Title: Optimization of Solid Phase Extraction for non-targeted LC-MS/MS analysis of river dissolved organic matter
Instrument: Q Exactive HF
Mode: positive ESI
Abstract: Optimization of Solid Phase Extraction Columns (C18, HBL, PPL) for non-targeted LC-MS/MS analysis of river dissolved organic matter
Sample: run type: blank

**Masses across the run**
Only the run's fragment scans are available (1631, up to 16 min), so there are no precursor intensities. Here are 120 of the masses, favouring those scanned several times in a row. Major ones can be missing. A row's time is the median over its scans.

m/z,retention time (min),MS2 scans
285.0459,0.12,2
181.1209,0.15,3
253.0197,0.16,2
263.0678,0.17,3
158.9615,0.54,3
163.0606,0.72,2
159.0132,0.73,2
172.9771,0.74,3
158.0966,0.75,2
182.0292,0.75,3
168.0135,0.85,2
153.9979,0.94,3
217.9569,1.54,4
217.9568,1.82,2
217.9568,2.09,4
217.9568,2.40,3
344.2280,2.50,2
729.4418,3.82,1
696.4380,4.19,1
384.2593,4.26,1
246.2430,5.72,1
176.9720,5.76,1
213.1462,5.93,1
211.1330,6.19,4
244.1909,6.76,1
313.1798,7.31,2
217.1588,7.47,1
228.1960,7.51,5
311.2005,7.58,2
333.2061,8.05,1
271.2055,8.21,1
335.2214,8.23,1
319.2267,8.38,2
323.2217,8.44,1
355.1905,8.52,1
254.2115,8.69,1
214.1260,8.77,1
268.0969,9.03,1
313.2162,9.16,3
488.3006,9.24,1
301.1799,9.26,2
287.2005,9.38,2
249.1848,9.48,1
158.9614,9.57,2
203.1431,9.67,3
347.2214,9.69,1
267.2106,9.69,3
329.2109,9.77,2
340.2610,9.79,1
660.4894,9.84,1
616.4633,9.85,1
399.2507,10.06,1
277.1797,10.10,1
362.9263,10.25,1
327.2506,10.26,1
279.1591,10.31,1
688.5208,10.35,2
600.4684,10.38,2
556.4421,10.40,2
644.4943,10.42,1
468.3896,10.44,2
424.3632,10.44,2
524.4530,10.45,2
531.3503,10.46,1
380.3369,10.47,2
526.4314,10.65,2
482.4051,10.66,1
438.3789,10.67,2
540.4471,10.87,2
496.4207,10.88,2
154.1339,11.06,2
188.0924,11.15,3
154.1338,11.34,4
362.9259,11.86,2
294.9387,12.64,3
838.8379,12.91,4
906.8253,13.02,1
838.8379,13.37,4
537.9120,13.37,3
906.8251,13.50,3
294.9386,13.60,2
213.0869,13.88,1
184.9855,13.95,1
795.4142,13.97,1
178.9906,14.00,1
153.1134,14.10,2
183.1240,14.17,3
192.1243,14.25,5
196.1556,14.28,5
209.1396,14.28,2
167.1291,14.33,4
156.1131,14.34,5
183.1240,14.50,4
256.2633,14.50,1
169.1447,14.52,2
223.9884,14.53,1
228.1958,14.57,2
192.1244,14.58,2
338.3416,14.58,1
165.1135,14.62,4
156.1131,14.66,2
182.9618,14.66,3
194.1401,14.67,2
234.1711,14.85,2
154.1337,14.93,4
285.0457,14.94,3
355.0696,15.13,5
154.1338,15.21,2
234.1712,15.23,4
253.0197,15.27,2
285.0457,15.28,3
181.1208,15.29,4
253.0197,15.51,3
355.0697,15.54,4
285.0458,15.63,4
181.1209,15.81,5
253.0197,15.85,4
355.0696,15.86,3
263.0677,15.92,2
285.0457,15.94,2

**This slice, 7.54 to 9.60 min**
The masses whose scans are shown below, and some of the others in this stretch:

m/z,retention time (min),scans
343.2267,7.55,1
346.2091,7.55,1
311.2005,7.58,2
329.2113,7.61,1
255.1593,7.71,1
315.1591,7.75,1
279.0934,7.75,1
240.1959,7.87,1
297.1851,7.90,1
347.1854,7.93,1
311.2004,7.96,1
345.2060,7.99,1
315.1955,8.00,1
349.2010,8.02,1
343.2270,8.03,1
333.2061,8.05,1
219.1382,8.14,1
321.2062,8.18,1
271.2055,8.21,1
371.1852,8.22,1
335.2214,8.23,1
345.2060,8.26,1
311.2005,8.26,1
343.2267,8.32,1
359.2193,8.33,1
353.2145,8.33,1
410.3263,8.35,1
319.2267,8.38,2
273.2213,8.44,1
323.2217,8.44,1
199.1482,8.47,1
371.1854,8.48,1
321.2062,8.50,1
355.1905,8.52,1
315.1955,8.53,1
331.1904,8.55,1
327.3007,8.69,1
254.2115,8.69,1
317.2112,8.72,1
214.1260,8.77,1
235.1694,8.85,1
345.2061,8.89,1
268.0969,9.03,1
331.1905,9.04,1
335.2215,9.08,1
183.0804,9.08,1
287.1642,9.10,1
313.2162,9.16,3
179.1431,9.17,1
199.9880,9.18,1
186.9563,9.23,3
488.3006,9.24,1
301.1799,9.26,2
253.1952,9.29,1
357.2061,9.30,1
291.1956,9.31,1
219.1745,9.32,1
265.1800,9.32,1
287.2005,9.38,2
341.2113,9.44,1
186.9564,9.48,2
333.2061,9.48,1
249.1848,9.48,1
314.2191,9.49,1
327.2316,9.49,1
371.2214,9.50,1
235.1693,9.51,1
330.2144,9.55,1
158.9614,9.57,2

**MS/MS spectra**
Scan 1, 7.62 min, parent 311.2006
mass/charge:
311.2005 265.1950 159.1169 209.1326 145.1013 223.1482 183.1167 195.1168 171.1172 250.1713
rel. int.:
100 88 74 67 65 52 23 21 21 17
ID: The ion is C21H27O2+. Estimated probability 0.99.
Assigned peaks:
m/z 311.2005 C21H27O2+ (precursor)
m/z 265.1950 C20H25+
m/z 250.1713 C19H22+•
m/z 223.1482 C17H19+
m/z 209.1326 C16H17+
m/z 195.1168 C15H15+
m/z 183.1167 C14H15+
m/z 171.1172 C13H15+
m/z 159.1169 C12H15+
m/z 145.1013 C11H13+

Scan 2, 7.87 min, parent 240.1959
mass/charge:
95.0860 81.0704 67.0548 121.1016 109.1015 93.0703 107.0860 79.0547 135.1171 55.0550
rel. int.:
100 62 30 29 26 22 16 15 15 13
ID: The ion is C14H26NO2+. Estimated probability 0.99.
Assigned peaks:
m/z 135.1171 C10H15+
m/z 121.1016 C9H13+
m/z 109.1015 C8H13+
m/z 107.0860 C8H11+
m/z 95.0860 C7H11+
m/z 93.0703 C7H9+
m/z 81.0704 C6H9+
m/z 79.0547 C6H7+
m/z 67.0548 C5H7+
m/z 55.0550 C4H7+

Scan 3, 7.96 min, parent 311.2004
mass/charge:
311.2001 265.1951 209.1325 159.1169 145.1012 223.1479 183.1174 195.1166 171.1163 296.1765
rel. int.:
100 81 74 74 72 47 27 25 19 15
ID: The ion is C21H27O2+. Estimated probability 0.99.
Assigned peaks:
m/z 311.2001 C21H27O2+ (precursor)
m/z 265.1951 C20H25+
m/z 223.1479 C17H19+
m/z 209.1325 C16H17+
m/z 195.1166 C15H15+
m/z 183.1174 C14H15+
m/z 171.1163 C13H15+
m/z 159.1169 C12H15+
m/z 145.1012 C11H13+

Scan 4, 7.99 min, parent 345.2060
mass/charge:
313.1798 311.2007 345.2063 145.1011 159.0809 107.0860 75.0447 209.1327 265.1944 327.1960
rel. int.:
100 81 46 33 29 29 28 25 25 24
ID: The ion is C21H29O4+. Estimated probability 0.99.
Assigned peaks:
m/z 345.2063 C21H29O4+ (precursor)
m/z 327.1960 C21H27O3+
m/z 313.1798 C20H25O3+
m/z 209.1327 C16H17+
m/z 159.0809 C11H11O+
m/z 145.1011 C11H13+
m/z 107.0860 C8H11+
m/z 75.0447 C3H7O2+

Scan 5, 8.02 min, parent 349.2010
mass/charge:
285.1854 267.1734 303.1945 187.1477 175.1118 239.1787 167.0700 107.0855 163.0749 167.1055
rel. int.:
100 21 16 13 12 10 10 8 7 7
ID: The ion is C20H29O5+. Another ion of the same compound would help confirm this. Estimated probability 0.92.
Assigned peaks:
m/z 285.1854 C19H25O2+
m/z 187.1477 C14H19+
m/z 175.1118 C12H15O+
m/z 167.0700 C9H11O3+
m/z 163.0749 C10H11O2+
m/z 107.0855 C8H11+

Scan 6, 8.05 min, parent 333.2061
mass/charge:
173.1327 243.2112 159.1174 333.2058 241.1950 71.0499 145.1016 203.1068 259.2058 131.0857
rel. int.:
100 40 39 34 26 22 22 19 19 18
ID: Ion C20H29O4+, likely [M+H]+ of C20H28O4; structure open. Estimated probability 0.87.
Structure candidates for C20H28O4 [M+H]+, most likely first:
0.11 Gibberellin A12, C=C1CC23CC1CCC2C1(C)CCCC(C)(C(=O)O)C1C3C(=O)O
0.89 not listed
Assigned peaks:
m/z 333.2058 C20H29O4+ (precursor)
m/z 259.2058 C18H27O+
m/z 243.2112 C18H27+
m/z 241.1950 C18H25+
m/z 203.1068 C13H15O2+
m/z 173.1327 C13H17+
m/z 159.1174 C12H15+
m/z 145.1016 C11H13+
m/z 131.0857 C10H11+
m/z 71.0499 C4H7O+

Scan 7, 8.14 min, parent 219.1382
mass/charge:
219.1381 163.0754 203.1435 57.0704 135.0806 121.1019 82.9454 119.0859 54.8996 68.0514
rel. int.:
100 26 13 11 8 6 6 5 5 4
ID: The ion is C14H19O2+. Estimated probability 0.97.
Assigned peaks:
m/z 219.1381 C14H19O2+ (precursor)
m/z 163.0754 C10H11O2+
m/z 135.0806 C9H11O+
m/z 121.1019 C9H13+
m/z 119.0859 C9H11+
m/z 57.0704 C4H9+

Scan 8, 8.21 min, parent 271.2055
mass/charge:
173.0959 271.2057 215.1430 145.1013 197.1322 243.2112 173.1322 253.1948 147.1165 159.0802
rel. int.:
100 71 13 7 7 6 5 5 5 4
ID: The ion is C19H27O+. Estimated probability 1.00.
Assigned peaks:
m/z 271.2057 C19H27O+ (precursor)
m/z 253.1948 C19H25+
m/z 243.2112 C18H27+
m/z 215.1430 C15H19O+
m/z 197.1322 C15H17+
m/z 173.1322 C13H17+
m/z 173.0959 C12H13O+
m/z 159.0802 C11H11O+
m/z 147.1165 C11H15+
m/z 145.1013 C11H13+

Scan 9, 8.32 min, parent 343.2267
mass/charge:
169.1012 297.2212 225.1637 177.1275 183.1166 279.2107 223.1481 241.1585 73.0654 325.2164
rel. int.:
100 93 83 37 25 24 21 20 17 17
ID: The ion is C22H31O3+. Estimated probability 1.00.
Assigned peaks:
m/z 325.2164 C22H29O2+
m/z 297.2212 C21H29O+
m/z 279.2107 C21H27+
m/z 241.1585 C17H21O+
m/z 225.1637 C17H21+
m/z 223.1481 C17H19+
m/z 183.1166 C14H15+
m/z 177.1275 C12H17O+
m/z 169.1012 C13H13+
m/z 73.0654 C4H9O+

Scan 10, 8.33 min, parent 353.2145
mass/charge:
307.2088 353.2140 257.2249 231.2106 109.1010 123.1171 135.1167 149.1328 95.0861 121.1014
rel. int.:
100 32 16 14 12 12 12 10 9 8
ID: Best ion formula, uncertain: C20H33O3S+. Estimated probability 0.88.
Assigned peaks:
m/z 353.2140 C20H33O3S+ (precursor)
m/z 307.2088 C19H31OS+
m/z 231.2106 C17H27+
m/z 149.1328 C11H17+
m/z 135.1167 C10H15+
m/z 123.1171 C9H15+
m/z 121.1014 C9H13+
m/z 109.1010 C8H13+
m/z 95.0861 C7H11+

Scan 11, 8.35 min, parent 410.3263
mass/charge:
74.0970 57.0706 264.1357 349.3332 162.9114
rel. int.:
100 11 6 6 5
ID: The ion is C24H44NO4+. Estimated probability 0.94.
Assigned peaks:
m/z 74.0970 C4H12N+
m/z 57.0706 C4H9+

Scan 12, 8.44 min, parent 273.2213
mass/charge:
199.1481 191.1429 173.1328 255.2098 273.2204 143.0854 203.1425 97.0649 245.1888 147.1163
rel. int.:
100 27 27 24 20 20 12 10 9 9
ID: The ion is C19H29O+. Estimated probability 1.00.
Structure candidates, most likely first:
0.21 Androsterone, CC12CCC3C(CCC4CC(O)CCC43C)C1CCC2=O as [M+H-H2O]+
0.06 5a-Androst-3-en-17-one, CC12CCC3C(CCC4C=CCCC43C)C1CCC2=O as [M+H]+
0.03 CC(=O)C1CCC2=C(CCC3C2(C)CCC(O)C3(C)C)C1 as [M+H-H2O]+
0.70 not listed
Assigned peaks:
m/z 273.2204 C19H29O+ (precursor)
m/z 199.1481 C15H19+
m/z 191.1429 C13H19O+
m/z 173.1328 C13H17+
m/z 147.1163 C11H15+
m/z 143.0854 C11H11+
m/z 97.0649 C6H9O+

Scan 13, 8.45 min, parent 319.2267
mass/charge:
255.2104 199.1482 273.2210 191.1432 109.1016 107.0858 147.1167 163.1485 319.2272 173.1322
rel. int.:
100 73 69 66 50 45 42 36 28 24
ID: Ion C20H31O3+, likely [M+H]+ of C20H30O3; structure open. Estimated probability 0.92.
Assigned peaks:
m/z 319.2272 C20H31O3+ (precursor)
m/z 273.2210 C19H29O+
m/z 255.2104 C19H27+
m/z 199.1482 C15H19+
m/z 191.1432 C13H19O+
m/z 173.1322 C13H17+
m/z 163.1485 C12H19+
m/z 147.1167 C11H15+
m/z 109.1016 C8H13+
m/z 107.0858 C8H11+

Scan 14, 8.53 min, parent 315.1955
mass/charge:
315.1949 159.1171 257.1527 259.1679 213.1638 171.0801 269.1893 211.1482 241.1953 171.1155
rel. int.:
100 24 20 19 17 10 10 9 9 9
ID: The ion is C20H27O3+. Estimated probability 1.00.
Assigned peaks:
m/z 315.1949 C20H27O3+ (precursor)
m/z 241.1953 C18H25+
m/z 213.1638 C16H21+
m/z 211.1482 C16H19+
m/z 171.0801 C12H11O+
m/z 159.1171 C12H15+

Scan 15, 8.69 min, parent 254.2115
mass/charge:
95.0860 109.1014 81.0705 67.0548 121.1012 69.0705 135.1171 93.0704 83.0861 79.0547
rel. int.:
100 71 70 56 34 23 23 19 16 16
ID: The ion is C15H28NO2+. Estimated probability 1.00.
Assigned peaks:
m/z 135.1171 C10H15+
m/z 121.1012 C9H13+
m/z 109.1014 C8H13+
m/z 95.0860 C7H11+
m/z 93.0704 C7H9+
m/z 83.0861 C6H11+
m/z 81.0705 C6H9+
m/z 79.0547 C6H7+
m/z 69.0705 C5H9+
m/z 67.0548 C5H7+

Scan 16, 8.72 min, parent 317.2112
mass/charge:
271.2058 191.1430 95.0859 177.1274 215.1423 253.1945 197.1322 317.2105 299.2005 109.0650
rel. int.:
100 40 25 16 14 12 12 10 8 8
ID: The ion is C20H29O3+. Estimated probability 1.00.
Assigned peaks:
m/z 317.2105 C20H29O3+ (precursor)
m/z 299.2005 C20H27O2+
m/z 271.2058 C19H27O+
m/z 197.1322 C15H17+
m/z 191.1430 C13H19O+
m/z 177.1274 C12H17O+
m/z 109.0650 C7H9O+
m/z 95.0859 C7H11+

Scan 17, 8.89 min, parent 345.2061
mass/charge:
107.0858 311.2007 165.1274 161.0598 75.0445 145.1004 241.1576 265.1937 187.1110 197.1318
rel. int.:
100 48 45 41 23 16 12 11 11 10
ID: The ion is C21H29O4+. Estimated probability 1.00.
Assigned peaks:
m/z 165.1274 C11H17O+
m/z 161.0598 C10H9O2+
m/z 107.0858 C8H11+
m/z 75.0445 C3H7O2+

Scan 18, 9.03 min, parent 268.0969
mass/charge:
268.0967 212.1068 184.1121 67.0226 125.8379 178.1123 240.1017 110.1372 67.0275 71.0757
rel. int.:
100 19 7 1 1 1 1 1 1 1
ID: The ion is C16H14NO3+. Estimated probability 1.00.
Assigned peaks:
m/z 268.0967 C16H14NO3+ (precursor)
m/z 212.1068 C14H14NO+
m/z 184.1121 C13H14N+

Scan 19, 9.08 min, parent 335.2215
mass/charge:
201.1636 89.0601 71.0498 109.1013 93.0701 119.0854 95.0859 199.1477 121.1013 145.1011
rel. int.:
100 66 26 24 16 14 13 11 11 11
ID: Ion C20H31O4+, likely [M+H]+ of C20H30O4; structure open. Estimated probability 0.94.
Structure candidates for C20H30O4 [M+H]+, most likely first:
0.08 CC(C)C1(O)C=C2C(=O)CC3C(C)(C(=O)O)CCCC3(C)C2CC1
0.04 CC1(C(=O)O)CCCC2(C)C3CC4OC(C)(C)C4(O)C=C3CCC12
0.88 not listed
Assigned peaks:
m/z 201.1636 C15H21+
m/z 199.1477 C15H19+
m/z 145.1011 C11H13+
m/z 121.1013 C9H13+
m/z 119.0854 C9H11+
m/z 109.1013 C8H13+
m/z 95.0859 C7H11+
m/z 93.0701 C7H9+
m/z 71.0498 C4H7O+

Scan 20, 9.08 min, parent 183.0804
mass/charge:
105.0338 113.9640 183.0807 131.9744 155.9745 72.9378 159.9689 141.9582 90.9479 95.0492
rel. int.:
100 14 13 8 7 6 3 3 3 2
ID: C13H10O, seen as [M+H]+; assigned to Benzophenone, O=C(c1ccccc1)c1ccccc1. Estimated probability 0.94. Likely class: Benzene and substituted derivatives.
Structure candidates for C13H10O [M+H]+, most likely first:
0.94 Benzophenone, O=C(c1ccccc1)c1ccccc1
0.06 not listed
Assigned peaks:
m/z 183.0807 C13H11O+ (precursor)
m/z 105.0338 C7H5O+ benzoyl

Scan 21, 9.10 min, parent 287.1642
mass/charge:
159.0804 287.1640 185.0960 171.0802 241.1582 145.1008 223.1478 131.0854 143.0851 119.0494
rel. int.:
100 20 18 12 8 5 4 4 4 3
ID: Ion C18H23O3+, likely [M+H]+ of C18H22O3; structure open. Estimated probability 0.98.
Structure candidates for C18H22O3 [M+H]+, most likely first:
0.31 Cc1ccc2c(c1)C(=O)CC1C(C)(C(=O)O)CCCC21C
0.04 Cc1ccc2c(c1)C1(C)CCCC(C)(C(=O)O)C1CC2=O (in silico)
0.04 C=C1CC2C(C)(C(=O)O)CCCC2(C)c2cc(O)ccc21
0.61 not listed
Assigned peaks:
m/z 287.1640 C18H23O3+ (precursor)
m/z 223.1478 C17H19+
m/z 185.0960 C13H13O+
m/z 171.0802 C12H11O+
m/z 159.0804 C11H11O+
m/z 145.1008 C11H13+

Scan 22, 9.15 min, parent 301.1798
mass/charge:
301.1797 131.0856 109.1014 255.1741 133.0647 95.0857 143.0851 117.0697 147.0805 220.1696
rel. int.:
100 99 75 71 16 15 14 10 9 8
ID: Ion C19H25O3+, likely [M+H]+ of C19H24O3; structure open. Estimated probability 0.96.
Structure candidates for C19H24O3 [M+H]+, most likely first:
0.49 Angustanoic acid G, CC(=O)c1ccc2c(c1)CCC1C(C)(C(=O)O)CCCC21C
0.51 not listed
Assigned peaks:
m/z 301.1797 C19H25O3+ (precursor)
m/z 255.1741 C18H23O+
m/z 147.0805 C10H11O+
m/z 143.0851 C11H11+
m/z 133.0647 C9H9O+
m/z 131.0856 C10H11+
m/z 117.0697 C9H9+
m/z 109.1014 C8H13+
m/z 95.0857 C7H11+

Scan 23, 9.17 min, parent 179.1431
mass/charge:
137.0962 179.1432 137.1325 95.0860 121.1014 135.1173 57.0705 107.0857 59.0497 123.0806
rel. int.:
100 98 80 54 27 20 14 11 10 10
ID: Ion C12H19O+, likely [M+H]+ of C12H18O; structure open. Estimated probability 0.75.
Assigned peaks:
m/z 179.1432 C12H19O+ (precursor)
m/z 137.1325 C10H17+
m/z 137.0962 C9H13O+
m/z 135.1173 C10H15+
m/z 123.0806 C8H11O+
m/z 121.1014 C9H13+
m/z 107.0857 C8H11+
m/z 95.0860 C7H11+
m/z 59.0497 C3H7O+
m/z 57.0705 C4H9+

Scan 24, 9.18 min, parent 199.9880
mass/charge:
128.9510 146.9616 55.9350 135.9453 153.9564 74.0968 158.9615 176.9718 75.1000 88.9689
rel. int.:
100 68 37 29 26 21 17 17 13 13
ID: Likely inorganic or metal-containing ion. Estimated probability 0.80.

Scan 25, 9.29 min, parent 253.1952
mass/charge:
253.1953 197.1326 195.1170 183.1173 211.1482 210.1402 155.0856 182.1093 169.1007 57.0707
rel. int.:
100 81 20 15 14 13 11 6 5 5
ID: The ion is C19H25+. Estimated probability 1.00.
Assigned peaks:
m/z 253.1953 C19H25+ (precursor)
m/z 211.1482 C16H19+
m/z 210.1402 C16H18+•
m/z 197.1326 C15H17+
m/z 195.1170 C15H15+
m/z 183.1173 C14H15+
m/z 169.1007 C13H13+
m/z 155.0856 C12H11+
m/z 57.0707 C4H9+

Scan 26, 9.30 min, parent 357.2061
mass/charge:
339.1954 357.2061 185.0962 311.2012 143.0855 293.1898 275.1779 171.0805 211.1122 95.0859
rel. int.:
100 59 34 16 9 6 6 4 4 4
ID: The ion is C22H29O4+. Estimated probability 1.00.
Assigned peaks:
m/z 357.2061 C22H29O4+ (precursor)
m/z 339.1954 C22H27O3+
m/z 311.2012 C21H27O2+
m/z 293.1898 C21H25O+
m/z 211.1122 C15H15O+
m/z 185.0962 C13H13O+
m/z 171.0805 C12H11O+
m/z 143.0855 C11H11+

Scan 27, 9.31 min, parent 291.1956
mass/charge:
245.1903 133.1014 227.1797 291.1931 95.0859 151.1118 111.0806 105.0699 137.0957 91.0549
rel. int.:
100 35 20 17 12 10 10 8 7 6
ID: The ion is C18H27O3+. Estimated probability 1.00.
Assigned peaks:
m/z 291.1931 C18H27O3+ (precursor)
m/z 245.1903 C17H25O+
m/z 227.1797 C17H23+
m/z 151.1118 C10H15O+
m/z 137.0957 C9H13O+
m/z 133.1014 C10H13+
m/z 111.0806 C7H11O+
m/z 105.0699 C8H9+
m/z 95.0859 C7H11+
m/z 91.0549 C7H7+

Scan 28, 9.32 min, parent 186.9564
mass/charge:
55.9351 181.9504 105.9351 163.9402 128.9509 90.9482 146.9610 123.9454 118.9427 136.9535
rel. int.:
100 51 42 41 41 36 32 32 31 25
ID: Likely inorganic or metal-containing ion. Estimated probability 0.80.

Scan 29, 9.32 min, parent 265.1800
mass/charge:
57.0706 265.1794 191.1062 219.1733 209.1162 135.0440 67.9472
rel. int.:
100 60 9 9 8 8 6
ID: Ion C16H25O3+, likely [M+H]+ of C16H24O3; structure open. Estimated probability 0.99.
Structure candidates for C16H24O3 [M+H]+, most likely first:
0.16 2-(3,5-ditert-butyl-4-hydroxyphenyl)acetic acid, CC(C)(C)c1cc(CC(=O)O)cc(C(C)(C)C)c1O
0.03 1-(3,5-ditert-butyl-4-hydroxyphenyl)-2-hydroxyethanone, CC(C)(C)c1cc(C(=O)CO)cc(C(C)(C)C)c1O (in silico)
0.81 not listed
Assigned peaks:
m/z 265.1794 C16H25O3+ (precursor)
m/z 191.1062 C12H15O2+
m/z 135.0440 C8H7O2+
m/z 57.0706 C4H9+

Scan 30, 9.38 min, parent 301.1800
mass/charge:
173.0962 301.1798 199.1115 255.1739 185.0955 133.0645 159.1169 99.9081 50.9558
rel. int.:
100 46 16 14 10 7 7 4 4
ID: Tentatively Angustanoic acid G, CC(=O)c1ccc2c(c1)CCC1C(C)(C(=O)O)CCCC21C (C19H24O3, [M+H]+). Estimated probability 0.64.
Structure candidates for C19H24O3 [M+H]+, most likely first:
0.64 Angustanoic acid G, CC(=O)c1ccc2c(c1)CCC1C(C)(C(=O)O)CCCC21C
0.03 COC(=O)C1(C)CCCC2(C)c3cc(C)ccc3C(=O)CC12
0.33 not listed
Assigned peaks:
m/z 301.1798 C19H25O3+ (precursor)
m/z 199.1115 C14H15O+
m/z 173.0962 C12H13O+
m/z 159.1169 C12H15+
m/z 133.0645 C9H9O+

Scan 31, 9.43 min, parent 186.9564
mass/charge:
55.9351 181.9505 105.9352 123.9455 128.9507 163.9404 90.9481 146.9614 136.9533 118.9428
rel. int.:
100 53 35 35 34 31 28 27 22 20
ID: Likely inorganic or metal-containing ion. Estimated probability 0.80.

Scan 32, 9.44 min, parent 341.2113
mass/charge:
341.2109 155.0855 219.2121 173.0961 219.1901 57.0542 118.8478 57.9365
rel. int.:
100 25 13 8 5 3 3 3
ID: The ion is C22H29O3+. Estimated probability 0.96.
Assigned peaks:
m/z 341.2109 C22H29O3+ (precursor)
m/z 173.0961 C12H13O+
m/z 155.0855 C12H11+

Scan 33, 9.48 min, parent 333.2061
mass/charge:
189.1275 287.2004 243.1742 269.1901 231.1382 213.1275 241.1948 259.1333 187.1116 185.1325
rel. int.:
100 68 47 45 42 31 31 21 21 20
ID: Ion C20H29O4+, likely [M+H]+ of C20H28O4; structure open. Estimated probability 0.97.
Assigned peaks:
m/z 287.2004 C19H27O2+
m/z 269.1901 C19H25O+
m/z 259.1333 C16H19O3+
m/z 243.1742 C17H23O+
m/z 241.1948 C18H25+
m/z 231.1382 C15H19O2+
m/z 213.1275 C15H17O+
m/z 189.1275 C13H17O+
m/z 187.1116 C13H15O+
m/z 185.1325 C14H17+

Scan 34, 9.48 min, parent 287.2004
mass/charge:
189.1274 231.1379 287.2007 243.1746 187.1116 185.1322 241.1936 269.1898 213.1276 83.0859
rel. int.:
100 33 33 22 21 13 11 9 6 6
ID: The ion is C19H27O2+. Estimated probability 0.99.
Assigned peaks:
m/z 287.2007 C19H27O2+ (precursor)
m/z 269.1898 C19H25O+
m/z 243.1746 C17H23O+
m/z 231.1379 C15H19O2+
m/z 213.1276 C15H17O+
m/z 189.1274 C13H17O+
m/z 187.1116 C13H15O+
m/z 185.1322 C14H17+
m/z 83.0859 C6H11+

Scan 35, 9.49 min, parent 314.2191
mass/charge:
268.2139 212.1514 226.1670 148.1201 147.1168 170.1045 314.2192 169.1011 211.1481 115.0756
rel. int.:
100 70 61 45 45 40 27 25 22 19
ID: The ion is C21H29O2+. The selected precursor is its M+1 isotope peak.

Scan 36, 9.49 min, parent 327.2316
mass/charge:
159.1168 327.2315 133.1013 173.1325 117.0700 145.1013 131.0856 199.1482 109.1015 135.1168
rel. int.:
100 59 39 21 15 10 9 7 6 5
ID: Ion C22H31O2+, likely [M+H]+ of C22H30O2; structure open. Estimated probability 0.75.
Structure candidates for C22H30O2 [M+H]+, most likely first:
0.32 CC(C)c1ccc2c(c1)CCC1C(C)(C=CC(=O)O)CCCC21C
0.17 C=Cc1cc2c(cc1C(C)C)CCC1C(C)(C(=O)O)CCCC21C
0.51 not listed
Assigned peaks:
m/z 327.2315 C22H31O2+ (precursor)
m/z 199.1482 C15H19+
m/z 173.1325 C13H17+
m/z 159.1168 C12H15+
m/z 145.1013 C11H13+
m/z 135.1168 C10H15+
m/z 133.1013 C10H13+
m/z 131.0856 C10H11+
m/z 117.0700 C9H9+
m/z 109.1015 C8H13+

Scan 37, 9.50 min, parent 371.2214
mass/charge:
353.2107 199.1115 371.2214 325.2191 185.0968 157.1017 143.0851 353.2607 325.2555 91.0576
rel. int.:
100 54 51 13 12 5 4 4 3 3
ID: The ion is C23H31O4+.

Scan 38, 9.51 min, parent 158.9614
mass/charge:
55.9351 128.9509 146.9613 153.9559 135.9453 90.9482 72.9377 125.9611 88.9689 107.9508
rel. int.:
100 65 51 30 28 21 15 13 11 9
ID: Likely salt cluster ion. Estimated probability 0.80.

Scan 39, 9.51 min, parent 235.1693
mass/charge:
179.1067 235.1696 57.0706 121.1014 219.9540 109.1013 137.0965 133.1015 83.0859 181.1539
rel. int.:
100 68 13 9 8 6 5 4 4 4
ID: The ion is C15H23O2+. Estimated probability 1.00.
Assigned peaks:
m/z 235.1696 C15H23O2+ (precursor)
m/z 179.1067 C11H15O2+
m/z 137.0965 C9H13O+
m/z 133.1015 C10H13+
m/z 121.1014 C9H13+
m/z 109.1013 C8H13+
m/z 57.0706 C4H9+

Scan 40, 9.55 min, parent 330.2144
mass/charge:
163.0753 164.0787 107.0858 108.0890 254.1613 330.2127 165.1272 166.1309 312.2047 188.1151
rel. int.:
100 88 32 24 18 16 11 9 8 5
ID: Small ions: 107.0858 C8H11+.

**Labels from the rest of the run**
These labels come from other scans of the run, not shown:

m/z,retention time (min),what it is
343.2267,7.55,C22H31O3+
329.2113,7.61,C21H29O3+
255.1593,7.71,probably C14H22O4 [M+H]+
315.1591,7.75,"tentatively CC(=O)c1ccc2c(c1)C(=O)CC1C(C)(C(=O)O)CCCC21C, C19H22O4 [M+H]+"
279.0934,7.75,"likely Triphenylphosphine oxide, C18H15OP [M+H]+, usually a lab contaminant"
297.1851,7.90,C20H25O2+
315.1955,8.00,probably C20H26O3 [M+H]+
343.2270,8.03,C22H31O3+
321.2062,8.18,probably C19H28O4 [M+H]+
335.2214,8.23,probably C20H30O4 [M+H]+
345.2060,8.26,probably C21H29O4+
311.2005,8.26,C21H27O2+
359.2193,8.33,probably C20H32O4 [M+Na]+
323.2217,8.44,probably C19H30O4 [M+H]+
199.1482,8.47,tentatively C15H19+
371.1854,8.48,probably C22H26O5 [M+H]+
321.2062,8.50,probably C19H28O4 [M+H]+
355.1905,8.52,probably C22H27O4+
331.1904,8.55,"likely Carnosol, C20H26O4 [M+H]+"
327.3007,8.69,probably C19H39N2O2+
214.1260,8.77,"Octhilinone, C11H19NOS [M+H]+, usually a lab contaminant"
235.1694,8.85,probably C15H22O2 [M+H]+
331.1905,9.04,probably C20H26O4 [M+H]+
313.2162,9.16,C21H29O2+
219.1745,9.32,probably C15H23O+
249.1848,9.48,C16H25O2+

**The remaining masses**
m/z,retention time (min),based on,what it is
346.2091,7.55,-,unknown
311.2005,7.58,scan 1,C21H27O2+
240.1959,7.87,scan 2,C14H26NO2+
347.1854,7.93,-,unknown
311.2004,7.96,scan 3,C21H27O2+
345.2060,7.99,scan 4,C21H29O4+
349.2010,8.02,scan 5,probably C20H29O5+
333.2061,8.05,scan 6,probably C20H28O4 [M+H]+
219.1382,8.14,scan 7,C14H19O2+
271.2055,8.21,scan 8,C19H27O+
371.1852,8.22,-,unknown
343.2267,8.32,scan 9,C22H31O3+
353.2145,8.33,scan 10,tentatively C20H33O3S+
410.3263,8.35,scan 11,C24H44NO4+
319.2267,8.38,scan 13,probably C20H30O3 [M+H]+
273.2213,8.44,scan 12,C19H29O+
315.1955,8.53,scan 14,C20H27O3+
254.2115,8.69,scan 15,C15H28NO2+
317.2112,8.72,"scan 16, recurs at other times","C20H29O3+ (perhaps background, or a peak's tail)"
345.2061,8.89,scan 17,C21H29O4+
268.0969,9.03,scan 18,C16H14NO3+
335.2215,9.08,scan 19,probably C20H30O4 [M+H]+
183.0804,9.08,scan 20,"Benzophenone, C13H10O [M+H]+, usually a lab contaminant"
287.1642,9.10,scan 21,probably C18H22O3 [M+H]+
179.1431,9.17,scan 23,probably C12H18O [M+H]+
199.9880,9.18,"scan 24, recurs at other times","probably an inorganic or metal-containing ion (perhaps background, or a peak's tail)"
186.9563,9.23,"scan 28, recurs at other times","probably an inorganic or metal-containing ion (perhaps background, or a peak's tail)"
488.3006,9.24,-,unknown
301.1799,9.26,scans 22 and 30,"tentatively Angustanoic acid G, C19H24O3 [M+H]+"
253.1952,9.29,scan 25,C19H25+
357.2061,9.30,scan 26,C22H29O4+
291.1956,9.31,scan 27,C18H27O3+
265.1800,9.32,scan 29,probably C16H24O3 [M+H]+
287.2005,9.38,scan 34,C19H27O2+
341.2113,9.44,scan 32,C22H29O3+
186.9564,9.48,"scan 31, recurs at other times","probably an inorganic or metal-containing ion (perhaps background, or a peak's tail)"
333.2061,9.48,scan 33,probably C20H28O4 [M+H]+
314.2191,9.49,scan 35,perhaps an isotope peak of C21H29O2+
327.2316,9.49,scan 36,probably C22H30O2 [M+H]+
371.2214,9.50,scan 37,probably C23H31O4+
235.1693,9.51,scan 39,C15H23O2+
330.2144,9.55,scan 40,unknown
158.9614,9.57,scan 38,probably a salt cluster ion